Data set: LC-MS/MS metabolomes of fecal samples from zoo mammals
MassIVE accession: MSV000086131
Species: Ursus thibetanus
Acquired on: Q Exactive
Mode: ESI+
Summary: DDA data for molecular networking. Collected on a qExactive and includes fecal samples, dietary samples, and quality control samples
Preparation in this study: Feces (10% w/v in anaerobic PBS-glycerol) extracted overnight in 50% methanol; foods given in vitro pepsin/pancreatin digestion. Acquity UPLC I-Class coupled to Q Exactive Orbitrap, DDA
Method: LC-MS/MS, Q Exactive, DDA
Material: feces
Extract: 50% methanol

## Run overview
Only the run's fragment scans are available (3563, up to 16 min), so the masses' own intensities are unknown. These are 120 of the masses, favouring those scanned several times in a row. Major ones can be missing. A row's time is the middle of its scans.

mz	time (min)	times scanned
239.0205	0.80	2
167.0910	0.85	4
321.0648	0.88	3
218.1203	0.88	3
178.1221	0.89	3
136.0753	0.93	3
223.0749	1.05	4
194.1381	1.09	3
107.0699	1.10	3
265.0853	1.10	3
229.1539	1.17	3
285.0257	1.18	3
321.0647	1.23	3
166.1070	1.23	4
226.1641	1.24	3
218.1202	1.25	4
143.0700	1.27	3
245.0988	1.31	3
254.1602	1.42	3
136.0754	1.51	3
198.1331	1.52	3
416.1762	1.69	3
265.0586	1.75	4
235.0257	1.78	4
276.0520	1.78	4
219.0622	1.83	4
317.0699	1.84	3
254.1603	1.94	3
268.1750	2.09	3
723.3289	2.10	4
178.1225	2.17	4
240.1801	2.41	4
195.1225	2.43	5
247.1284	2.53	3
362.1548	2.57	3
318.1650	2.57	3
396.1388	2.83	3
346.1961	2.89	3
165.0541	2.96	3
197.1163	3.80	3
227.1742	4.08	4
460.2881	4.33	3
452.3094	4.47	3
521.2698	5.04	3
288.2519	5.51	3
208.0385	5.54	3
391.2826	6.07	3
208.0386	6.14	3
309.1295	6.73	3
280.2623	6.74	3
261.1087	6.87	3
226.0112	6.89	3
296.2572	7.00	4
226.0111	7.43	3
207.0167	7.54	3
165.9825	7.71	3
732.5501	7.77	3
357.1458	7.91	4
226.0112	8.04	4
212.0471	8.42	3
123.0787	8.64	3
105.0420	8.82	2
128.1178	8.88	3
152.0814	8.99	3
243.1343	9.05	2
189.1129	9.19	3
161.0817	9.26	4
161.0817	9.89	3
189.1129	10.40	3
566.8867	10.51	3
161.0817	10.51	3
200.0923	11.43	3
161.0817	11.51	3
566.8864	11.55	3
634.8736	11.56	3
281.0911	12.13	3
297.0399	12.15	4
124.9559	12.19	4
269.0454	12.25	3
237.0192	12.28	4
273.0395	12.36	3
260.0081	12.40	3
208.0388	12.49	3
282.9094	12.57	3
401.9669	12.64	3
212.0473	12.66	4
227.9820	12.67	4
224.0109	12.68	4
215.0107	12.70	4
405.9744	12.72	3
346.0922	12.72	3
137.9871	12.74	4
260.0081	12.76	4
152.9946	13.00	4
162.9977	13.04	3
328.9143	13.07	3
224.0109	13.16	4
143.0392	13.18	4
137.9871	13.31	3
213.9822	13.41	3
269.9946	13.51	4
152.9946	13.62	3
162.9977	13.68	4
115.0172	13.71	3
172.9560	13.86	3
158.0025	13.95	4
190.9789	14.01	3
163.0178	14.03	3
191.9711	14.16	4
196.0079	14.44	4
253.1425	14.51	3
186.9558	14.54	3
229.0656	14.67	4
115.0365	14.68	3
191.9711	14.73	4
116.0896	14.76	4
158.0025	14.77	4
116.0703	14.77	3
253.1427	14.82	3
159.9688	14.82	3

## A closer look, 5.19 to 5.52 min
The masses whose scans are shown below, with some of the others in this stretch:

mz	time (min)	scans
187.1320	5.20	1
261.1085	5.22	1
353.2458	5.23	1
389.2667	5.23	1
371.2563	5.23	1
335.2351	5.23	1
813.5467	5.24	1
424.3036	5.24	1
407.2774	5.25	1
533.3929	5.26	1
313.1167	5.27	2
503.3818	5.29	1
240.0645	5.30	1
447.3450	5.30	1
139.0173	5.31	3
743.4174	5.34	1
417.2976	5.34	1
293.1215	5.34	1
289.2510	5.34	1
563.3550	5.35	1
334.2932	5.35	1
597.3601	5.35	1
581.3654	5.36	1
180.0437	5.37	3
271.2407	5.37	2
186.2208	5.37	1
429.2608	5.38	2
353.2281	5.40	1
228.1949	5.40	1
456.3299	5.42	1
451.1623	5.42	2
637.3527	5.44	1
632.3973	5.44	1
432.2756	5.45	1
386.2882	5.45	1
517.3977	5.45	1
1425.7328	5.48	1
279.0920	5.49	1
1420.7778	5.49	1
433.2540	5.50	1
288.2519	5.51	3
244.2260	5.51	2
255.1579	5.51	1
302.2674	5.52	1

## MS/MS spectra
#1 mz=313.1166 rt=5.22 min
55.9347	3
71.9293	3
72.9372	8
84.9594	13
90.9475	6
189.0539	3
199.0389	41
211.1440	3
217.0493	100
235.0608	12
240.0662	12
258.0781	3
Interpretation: Formula candidates: C17H17N2O4+ 0.67. If right, neutral C17H16N2O4, [M+H]+. Under C17H17N2O4+: fragment formulas: 240.0662 C14H10NO3+, 217.0493 C12H9O4+, 199.0389 C12H7O3+.

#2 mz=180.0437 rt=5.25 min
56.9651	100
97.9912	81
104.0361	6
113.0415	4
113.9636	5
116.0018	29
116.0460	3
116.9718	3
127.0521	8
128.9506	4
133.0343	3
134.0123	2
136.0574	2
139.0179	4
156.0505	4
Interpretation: Reads as calcium adduct ion (CaC6H10N3O+). (p = 0.94)

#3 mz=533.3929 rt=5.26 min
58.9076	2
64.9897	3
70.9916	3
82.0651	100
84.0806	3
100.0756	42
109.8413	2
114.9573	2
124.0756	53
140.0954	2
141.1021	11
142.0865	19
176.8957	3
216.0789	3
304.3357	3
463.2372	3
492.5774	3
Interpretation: Best ion formula, uncertain: C31H53N2O5+. Another ion of the same compound would help confirm this. (p = 0.52).
Peak assignments:
- 142.0865 C7H12NO2+
- 141.1021 C7H13N2O+
- 124.0756 C7H10NO+
- 100.0756 C5H10NO+
- 82.0651 C5H8N+

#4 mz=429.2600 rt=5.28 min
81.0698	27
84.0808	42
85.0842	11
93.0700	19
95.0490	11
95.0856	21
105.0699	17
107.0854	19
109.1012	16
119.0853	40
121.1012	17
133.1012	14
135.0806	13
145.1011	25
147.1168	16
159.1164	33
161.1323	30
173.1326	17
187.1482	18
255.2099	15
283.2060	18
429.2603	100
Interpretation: By mass alone: 173.1326 C13H17+, 161.1323 C12H17+, 159.1164 C12H15+, 147.1168 C11H15+, 145.1011 C11H13+, 135.0806 C9H11O+, 133.1012 C10H13+, 121.1012 C9H13+, 119.0853 C9H11+, 109.1012 C8H13+, 107.0854 C8H11+, 105.0699 C8H9+, 95.0856 C7H11+, 95.0490 C6H7O+, 93.0700 C7H9+, 84.0808 C5H10N+, 81.0698 C6H9+. Often a marker: 84.0808 (lysine or pipecolate immonium); isomers are possible.

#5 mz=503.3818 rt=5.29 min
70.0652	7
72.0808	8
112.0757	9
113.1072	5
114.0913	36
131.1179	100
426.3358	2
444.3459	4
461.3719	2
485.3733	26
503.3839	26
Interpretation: Likely formula C30H50N2O4 ([M+H]+, ion C30H51N2O4+). (p = 0.84). Likely class: Steroids and steroid derivatives.
Peak assignments:
- 503.3839 C30H51N2O4+ precursor
- 485.3733 C30H49N2O3+ loss of H2O
- 131.1179 C6H15N2O+
- 114.0913 C6H12NO+
- 113.1072 C6H13N2+
- 112.0757 C6H10NO+
- 72.0808 C4H10N+
- 70.0652 C4H8N+
Chance of each structure for C30H50N2O4 [M+H]+:
- CC(=O)NCCCCNC(=O)CCC(C)C1CCC2C3CCC4CC(O)CCC4(C)C3CC(=O)C12C (in silico) (0.13)
- CC(=O)NCCCCNC(=O)CC=C(C)C1CCC2C3C(O)CC4CC(O)CCC4(C)C3CCC12C (in silico) (0.03)
- not listed (0.84)

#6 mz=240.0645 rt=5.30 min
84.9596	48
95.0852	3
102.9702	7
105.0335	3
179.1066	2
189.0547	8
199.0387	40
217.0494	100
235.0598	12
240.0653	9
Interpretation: Reads as calcium adduct ion (CaC8H14N3O3+). (p = 0.84)

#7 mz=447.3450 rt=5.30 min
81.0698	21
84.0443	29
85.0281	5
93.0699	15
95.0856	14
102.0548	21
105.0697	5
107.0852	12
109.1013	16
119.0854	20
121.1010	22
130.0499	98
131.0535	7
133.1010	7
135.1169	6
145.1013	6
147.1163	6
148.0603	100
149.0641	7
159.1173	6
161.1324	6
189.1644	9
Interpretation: Best ion formula, uncertain: C28H47O4+. This scan alone may not settle the call. Much of the strong signal is not assigned to this ion.

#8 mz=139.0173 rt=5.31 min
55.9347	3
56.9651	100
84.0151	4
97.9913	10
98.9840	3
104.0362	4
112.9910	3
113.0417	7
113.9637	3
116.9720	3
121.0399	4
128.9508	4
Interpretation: Reads as calcium adduct ion (CaC4H7N2O+). (p = 0.92)

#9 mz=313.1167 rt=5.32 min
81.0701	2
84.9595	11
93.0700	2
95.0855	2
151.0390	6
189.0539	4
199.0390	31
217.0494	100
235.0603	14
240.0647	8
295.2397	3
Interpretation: Formula candidates: C17H17N2O4+ 0.62. If right, neutral C17H16N2O4, [M+H]+. Under C17H17N2O4+: peaks explained: 240.0647 C14H10NO3+, 217.0494 C12H9O4+, 199.0390 C12H7O3+, 189.0539 C11H9O3+, 151.0390 C8H7O3+.

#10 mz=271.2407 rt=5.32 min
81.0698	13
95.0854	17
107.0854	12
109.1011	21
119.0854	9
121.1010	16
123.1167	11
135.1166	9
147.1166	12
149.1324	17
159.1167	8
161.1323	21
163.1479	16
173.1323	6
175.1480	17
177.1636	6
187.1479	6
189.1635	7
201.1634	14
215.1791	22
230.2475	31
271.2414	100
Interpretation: Ion formula C20H31+; adduct and structure open. (p = 1.00).
Peak assignments:
- 271.2414 C20H31+ precursor
- 215.1791 C16H23+ loss of C4H8
- 201.1634 C15H21+ loss of C5H10
- 189.1635 C14H21+ loss of C6H10
- 187.1479 C14H19+ loss of C6H12
- 177.1636 C13H21+ loss of C7H10
- 175.1480 C13H19+ loss of C7H12
- 173.1323 C13H17+ loss of C7H14
- 163.1479 C12H19+
- 161.1323 C12H17+
- 159.1167 C12H15+
- 149.1324 C11H17+
- 147.1166 C11H15+
- 135.1166 C10H15+
- 123.1167 C9H15+
- 121.1010 C9H13+
- 119.0854 C9H11+
- 109.1011 C8H13+
- 107.0854 C8H11+
- 95.0854 C7H11+
- 81.0698 C6H9+

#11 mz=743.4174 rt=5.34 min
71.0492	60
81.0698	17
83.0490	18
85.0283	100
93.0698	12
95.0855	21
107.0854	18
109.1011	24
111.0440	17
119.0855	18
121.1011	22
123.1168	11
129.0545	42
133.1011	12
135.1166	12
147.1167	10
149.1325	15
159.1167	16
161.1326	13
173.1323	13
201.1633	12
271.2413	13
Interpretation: Ion formula C38H63O14+; adduct and structure open. (p = 0.94). Likely class: Prenol lipids.
Peak assignments:
- 271.2413 C20H31+
- 201.1633 C15H21+
- 173.1323 C13H17+
- 161.1326 C12H17+
- 159.1167 C12H15+
- 149.1325 C11H17+
- 147.1167 C11H15+
- 135.1166 C10H15+
- 133.1011 C10H13+
- 129.0545 C6H9O3+
- 123.1168 C9H15+
- 121.1011 C9H13+
- 119.0855 C9H11+
- 111.0440 C6H7O2+
- 109.1011 C8H13+
- 107.0854 C8H11+
- 95.0855 C7H11+
- 93.0698 C7H9+
- 85.0283 C4H5O2+
- 83.0490 C5H7O+
- 81.0698 C6H9+
- 71.0492 C4H7O+

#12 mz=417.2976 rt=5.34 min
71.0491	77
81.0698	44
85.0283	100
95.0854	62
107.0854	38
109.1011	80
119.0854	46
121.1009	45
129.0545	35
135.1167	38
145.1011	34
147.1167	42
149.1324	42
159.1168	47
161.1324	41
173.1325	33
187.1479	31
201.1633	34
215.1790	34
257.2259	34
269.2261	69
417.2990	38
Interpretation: Ion formula C26H41O4+; adduct and structure open. (p = 0.99).
Peak assignments:
- 417.2990 C26H41O4+ precursor
- 269.2261 C20H29+
- 257.2259 C19H29+
- 215.1790 C16H23+
- 201.1633 C15H21+
- 187.1479 C14H19+
- 173.1325 C13H17+
- 161.1324 C12H17+
- 159.1168 C12H15+
- 149.1324 C11H17+
- 147.1167 C11H15+
- 145.1011 C11H13+
- 135.1167 C10H15+
- 129.0545 C6H9O3+
- 121.1009 C9H13+
- 119.0854 C9H11+
- 109.1011 C8H13+
- 107.0854 C8H11+
- 95.0854 C7H11+
- 85.0283 C4H5O2+
- 81.0698 C6H9+
- 71.0491 C4H7O+

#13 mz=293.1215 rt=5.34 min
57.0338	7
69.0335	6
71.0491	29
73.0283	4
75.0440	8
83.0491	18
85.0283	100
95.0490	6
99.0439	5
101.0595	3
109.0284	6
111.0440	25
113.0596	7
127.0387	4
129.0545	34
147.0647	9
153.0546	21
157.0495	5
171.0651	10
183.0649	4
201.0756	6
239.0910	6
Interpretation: Ion formula C12H21O8+; adduct and structure open. (p = 1.00).
Peak assignments:
- 239.0910 C12H15O5+ loss of 3 H2O
- 201.0756 C9H13O5+ loss of C3H8O3
- 171.0651 C8H11O4+
- 157.0495 C7H9O4+
- 153.0546 C8H9O3+
- 147.0647 C6H11O4+
- 129.0545 C6H9O3+
- 127.0387 C6H7O3+
- 113.0596 C6H9O2+
- 111.0440 C6H7O2+
- 109.0284 C6H5O2+
- 99.0439 C5H7O2+
- 95.0490 C6H7O+
- 85.0283 C4H5O2+
- 83.0491 C5H7O+
- 75.0440 C3H7O2+
- 73.0283 C3H5O2+
- 71.0491 C4H7O+
- 69.0335 C4H5O+
- 57.0338 C3H5O+

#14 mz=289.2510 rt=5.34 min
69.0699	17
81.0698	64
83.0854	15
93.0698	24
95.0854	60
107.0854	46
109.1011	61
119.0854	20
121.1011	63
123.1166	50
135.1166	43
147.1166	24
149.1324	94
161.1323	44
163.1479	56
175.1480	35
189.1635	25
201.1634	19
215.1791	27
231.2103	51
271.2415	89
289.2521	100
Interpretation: Ion formula C20H33O+; adduct and structure open. (p = 1.00).
Peak assignments:
- 289.2521 C20H33O+ precursor
- 271.2415 C20H31+ loss of H2O
- 231.2103 C17H27+ loss of C3H6O
- 215.1791 C16H23+ loss of C4H10O
- 201.1634 C15H21+ loss of C5H12O
- 189.1635 C14H21+
- 175.1480 C13H19+
- 163.1479 C12H19+
- 161.1323 C12H17+
- 149.1324 C11H17+
- 147.1166 C11H15+
- 135.1166 C10H15+
- 123.1166 C9H15+
- 121.1011 C9H13+
- 119.0854 C9H11+
- 109.1011 C8H13+
- 107.0854 C8H11+
- 95.0854 C7H11+
- 93.0698 C7H9+
- 83.0854 C6H11+
- 81.0698 C6H9+
- 69.0699 C5H9+

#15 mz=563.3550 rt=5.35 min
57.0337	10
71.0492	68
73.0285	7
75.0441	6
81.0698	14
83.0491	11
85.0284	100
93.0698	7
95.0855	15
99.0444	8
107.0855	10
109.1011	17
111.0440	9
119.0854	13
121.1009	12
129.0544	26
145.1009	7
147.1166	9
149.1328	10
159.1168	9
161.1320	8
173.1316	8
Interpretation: Ion formula C32H51O8+; adduct and structure open. (p = 0.97).
Peak assignments:
- 173.1316 C13H17+
- 161.1320 C12H17+
- 159.1168 C12H15+
- 149.1328 C11H17+
- 147.1166 C11H15+
- 145.1009 C11H13+
- 129.0544 C6H9O3+
- 121.1009 C9H13+
- 119.0854 C9H11+
- 111.0440 C6H7O2+
- 109.1011 C8H13+
- 107.0855 C8H11+
- 99.0444 C5H7O2+
- 95.0855 C7H11+
- 93.0698 C7H9+
- 85.0284 C4H5O2+
- 83.0491 C5H7O+
- 81.0698 C6H9+
- 75.0441 C3H7O2+
- 73.0285 C3H5O2+
- 71.0492 C4H7O+
- 57.0337 C3H5O+

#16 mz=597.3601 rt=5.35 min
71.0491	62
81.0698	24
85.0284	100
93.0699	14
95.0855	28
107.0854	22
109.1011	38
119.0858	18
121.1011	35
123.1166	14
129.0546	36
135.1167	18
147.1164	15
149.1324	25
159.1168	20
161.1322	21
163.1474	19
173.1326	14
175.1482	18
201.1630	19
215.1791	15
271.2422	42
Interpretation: Ion formula C32H53O10+; adduct and structure open. (p = 1.00). Likely class: Prenol lipids.
Peak assignments:
- 271.2422 C20H31+
- 215.1791 C16H23+
- 201.1630 C15H21+
- 175.1482 C13H19+
- 173.1326 C13H17+
- 163.1474 C12H19+
- 161.1322 C12H17+
- 159.1168 C12H15+
- 149.1324 C11H17+
- 147.1164 C11H15+
- 135.1167 C10H15+
- 129.0546 C6H9O3+
- 123.1166 C9H15+
- 121.1011 C9H13+
- 119.0858 C9H11+
- 109.1011 C8H13+
- 107.0854 C8H11+
- 95.0855 C7H11+
- 93.0699 C7H9+
- 85.0284 C4H5O2+
- 81.0698 C6H9+
- 71.0491 C4H7O+

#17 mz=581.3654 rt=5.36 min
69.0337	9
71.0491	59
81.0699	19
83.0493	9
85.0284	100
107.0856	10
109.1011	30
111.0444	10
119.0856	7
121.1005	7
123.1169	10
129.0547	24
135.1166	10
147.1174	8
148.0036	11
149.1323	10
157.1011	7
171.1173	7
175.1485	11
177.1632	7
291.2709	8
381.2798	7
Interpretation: Best ion formula, uncertain: C32H53O9+. (p = 0.77).
Peak assignments:
- 177.1632 C13H21+
- 175.1485 C13H19+
- 171.1173 C13H15+
- 157.1011 C12H13+
- 149.1323 C11H17+
- 147.1174 C11H15+
- 135.1166 C10H15+
- 129.0547 C6H9O3+
- 123.1169 C9H15+
- 121.1005 C9H13+
- 119.0856 C9H11+
- 111.0444 C6H7O2+
- 109.1011 C8H13+
- 107.0856 C8H11+
- 85.0284 C4H5O2+
- 83.0493 C5H7O+
- 81.0699 C6H9+
- 71.0491 C4H7O+
- 69.0337 C4H5O+

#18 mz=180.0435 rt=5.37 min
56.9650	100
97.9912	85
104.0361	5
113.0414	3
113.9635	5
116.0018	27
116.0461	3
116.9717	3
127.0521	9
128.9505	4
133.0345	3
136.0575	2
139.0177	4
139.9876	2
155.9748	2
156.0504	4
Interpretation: Reads as calcium adduct ion (CaC6H10N3O+). (p = 0.94)

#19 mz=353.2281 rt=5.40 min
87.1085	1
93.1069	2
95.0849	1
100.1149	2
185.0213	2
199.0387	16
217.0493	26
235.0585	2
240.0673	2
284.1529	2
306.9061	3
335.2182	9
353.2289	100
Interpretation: Mass differences fit H2O to 335.2182. By mass alone: 95.0849 C7H11+.

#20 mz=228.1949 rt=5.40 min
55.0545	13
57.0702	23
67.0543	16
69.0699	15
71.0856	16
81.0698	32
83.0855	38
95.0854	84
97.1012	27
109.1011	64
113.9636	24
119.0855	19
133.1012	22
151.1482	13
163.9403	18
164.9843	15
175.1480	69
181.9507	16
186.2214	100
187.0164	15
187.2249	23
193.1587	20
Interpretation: Mass differences fit H2O + NH3 to 193.1587. By mass alone: 151.1482 C11H19+, 109.1011 C8H13+, 97.1012 C7H13+, 95.0854 C7H11+, 83.0855 C6H11+, 81.0698 C6H9+, 71.0856 C5H11+, 69.0699 C5H9+, 67.0543 C5H7+, 57.0702 C4H9+, 55.0545 C4H7+.

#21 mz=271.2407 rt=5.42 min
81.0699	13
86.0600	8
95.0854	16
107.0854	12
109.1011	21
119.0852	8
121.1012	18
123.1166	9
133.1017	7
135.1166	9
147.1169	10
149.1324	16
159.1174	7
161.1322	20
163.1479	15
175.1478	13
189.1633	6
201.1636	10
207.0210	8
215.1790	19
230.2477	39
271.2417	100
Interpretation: Ion formula C20H31+; adduct and structure open. (p = 0.93).
Peak assignments:
- 271.2417 C20H31+ precursor
- 215.1790 C16H23+ loss of C4H8
- 201.1636 C15H21+ loss of C5H10
- 189.1633 C14H21+ loss of C6H10
- 175.1478 C13H19+ loss of C7H12
- 163.1479 C12H19+
- 161.1322 C12H17+
- 159.1174 C12H15+
- 149.1324 C11H17+
- 147.1169 C11H15+
- 135.1166 C10H15+
- 133.1017 C10H13+
- 123.1166 C9H15+
- 121.1012 C9H13+
- 119.0852 C9H11+
- 109.1011 C8H13+
- 107.0854 C8H11+
- 95.0854 C7H11+
- 81.0699 C6H9+

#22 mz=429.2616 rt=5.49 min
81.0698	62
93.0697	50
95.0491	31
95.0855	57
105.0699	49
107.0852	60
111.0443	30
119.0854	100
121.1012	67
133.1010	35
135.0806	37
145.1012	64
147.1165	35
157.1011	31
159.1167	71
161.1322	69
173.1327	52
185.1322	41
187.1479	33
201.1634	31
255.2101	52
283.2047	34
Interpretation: Level 4: C26H37O5+.
Peak assignments:
- 283.2047 C20H27O+
- 255.2101 C19H27+
- 201.1634 C15H21+
- 187.1479 C14H19+
- 185.1322 C14H17+
- 173.1327 C13H17+
- 161.1322 C12H17+
- 159.1167 C12H15+
- 157.1011 C12H13+
- 147.1165 C11H15+
- 145.1012 C11H13+
- 135.0806 C9H11O+
- 133.1010 C10H13+
- 121.1012 C9H13+
- 119.0854 C9H11+
- 111.0443 C6H7O2+
- 107.0852 C8H11+
- 105.0699 C8H9+
- 95.0855 C7H11+
- 95.0491 C6H7O+
- 93.0697 C7H9+
- 81.0698 C6H9+

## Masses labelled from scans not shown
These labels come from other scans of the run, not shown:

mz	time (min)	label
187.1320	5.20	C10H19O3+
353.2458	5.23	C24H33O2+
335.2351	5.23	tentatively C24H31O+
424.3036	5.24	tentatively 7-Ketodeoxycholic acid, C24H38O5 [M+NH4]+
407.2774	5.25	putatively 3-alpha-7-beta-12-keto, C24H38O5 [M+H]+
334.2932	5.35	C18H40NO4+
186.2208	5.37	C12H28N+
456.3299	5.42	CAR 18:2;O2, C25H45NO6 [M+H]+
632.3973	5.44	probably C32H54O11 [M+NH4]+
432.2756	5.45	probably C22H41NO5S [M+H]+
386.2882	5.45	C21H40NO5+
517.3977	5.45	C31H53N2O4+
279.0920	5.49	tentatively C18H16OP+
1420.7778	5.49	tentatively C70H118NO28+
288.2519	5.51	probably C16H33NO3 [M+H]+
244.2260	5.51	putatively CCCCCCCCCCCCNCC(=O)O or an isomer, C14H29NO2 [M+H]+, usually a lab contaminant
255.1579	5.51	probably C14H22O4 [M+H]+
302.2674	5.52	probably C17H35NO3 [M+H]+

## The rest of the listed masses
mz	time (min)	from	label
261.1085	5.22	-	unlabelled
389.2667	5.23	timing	probably [M+H-H2O]+ of the molecule that gives 407.2774 (putatively 3-alpha-7-beta-12-keto)
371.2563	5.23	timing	probably [M+H-2H2O]+ of the molecule that gives 407.2774 (putatively 3-alpha-7-beta-12-keto)
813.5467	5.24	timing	probably [2M+H]+ of the molecule that gives 407.2774 (putatively 3-alpha-7-beta-12-keto)
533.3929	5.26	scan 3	tentatively C31H53N2O5+
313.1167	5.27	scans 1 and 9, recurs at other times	unlabelled (perhaps background, or a peak's tail)
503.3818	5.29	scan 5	probably C30H50N2O4 [M+H]+
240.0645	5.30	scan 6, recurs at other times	probably a calcium adduct ion (perhaps background, or a peak's tail)
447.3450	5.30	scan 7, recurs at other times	tentatively C28H47O4+ (the spectrum may be mixed) (perhaps background, or a peak's tail)
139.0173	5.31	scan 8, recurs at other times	probably a calcium adduct ion (perhaps background, or a peak's tail)
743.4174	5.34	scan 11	C38H63O14+
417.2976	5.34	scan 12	C26H41O4+
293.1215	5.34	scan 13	C12H21O8+
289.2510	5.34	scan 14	C20H33O+
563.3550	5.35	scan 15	C32H51O8+
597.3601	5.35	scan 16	C32H53O10+
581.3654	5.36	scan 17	tentatively C32H53O9+
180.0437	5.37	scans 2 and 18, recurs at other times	probably a calcium adduct ion (perhaps background, or a peak's tail)
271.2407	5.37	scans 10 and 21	C20H31+
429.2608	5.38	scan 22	C26H37O5+
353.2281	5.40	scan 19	unlabelled
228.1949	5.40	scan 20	unlabelled
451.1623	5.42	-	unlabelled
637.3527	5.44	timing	probably [M+Na]+ of the molecule that gives 632.3973 (C32H54O11)
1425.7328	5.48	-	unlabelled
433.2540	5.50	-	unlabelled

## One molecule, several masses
- At 5.25 min, 4 masses probably come from one molecule, putatively 3-alpha-7-beta-12-keto (C24H38O5): 407.2774 [M+H]+, 389.2667 [M+H-H2O]+, 371.2563 [M+H-2H2O]+ and 813.5467 [2M+H]+.
- At 5.44 min, 2 masses probably come from one molecule, C32H54O11: 632.3973 [M+NH4]+ and 637.3527 [M+Na]+.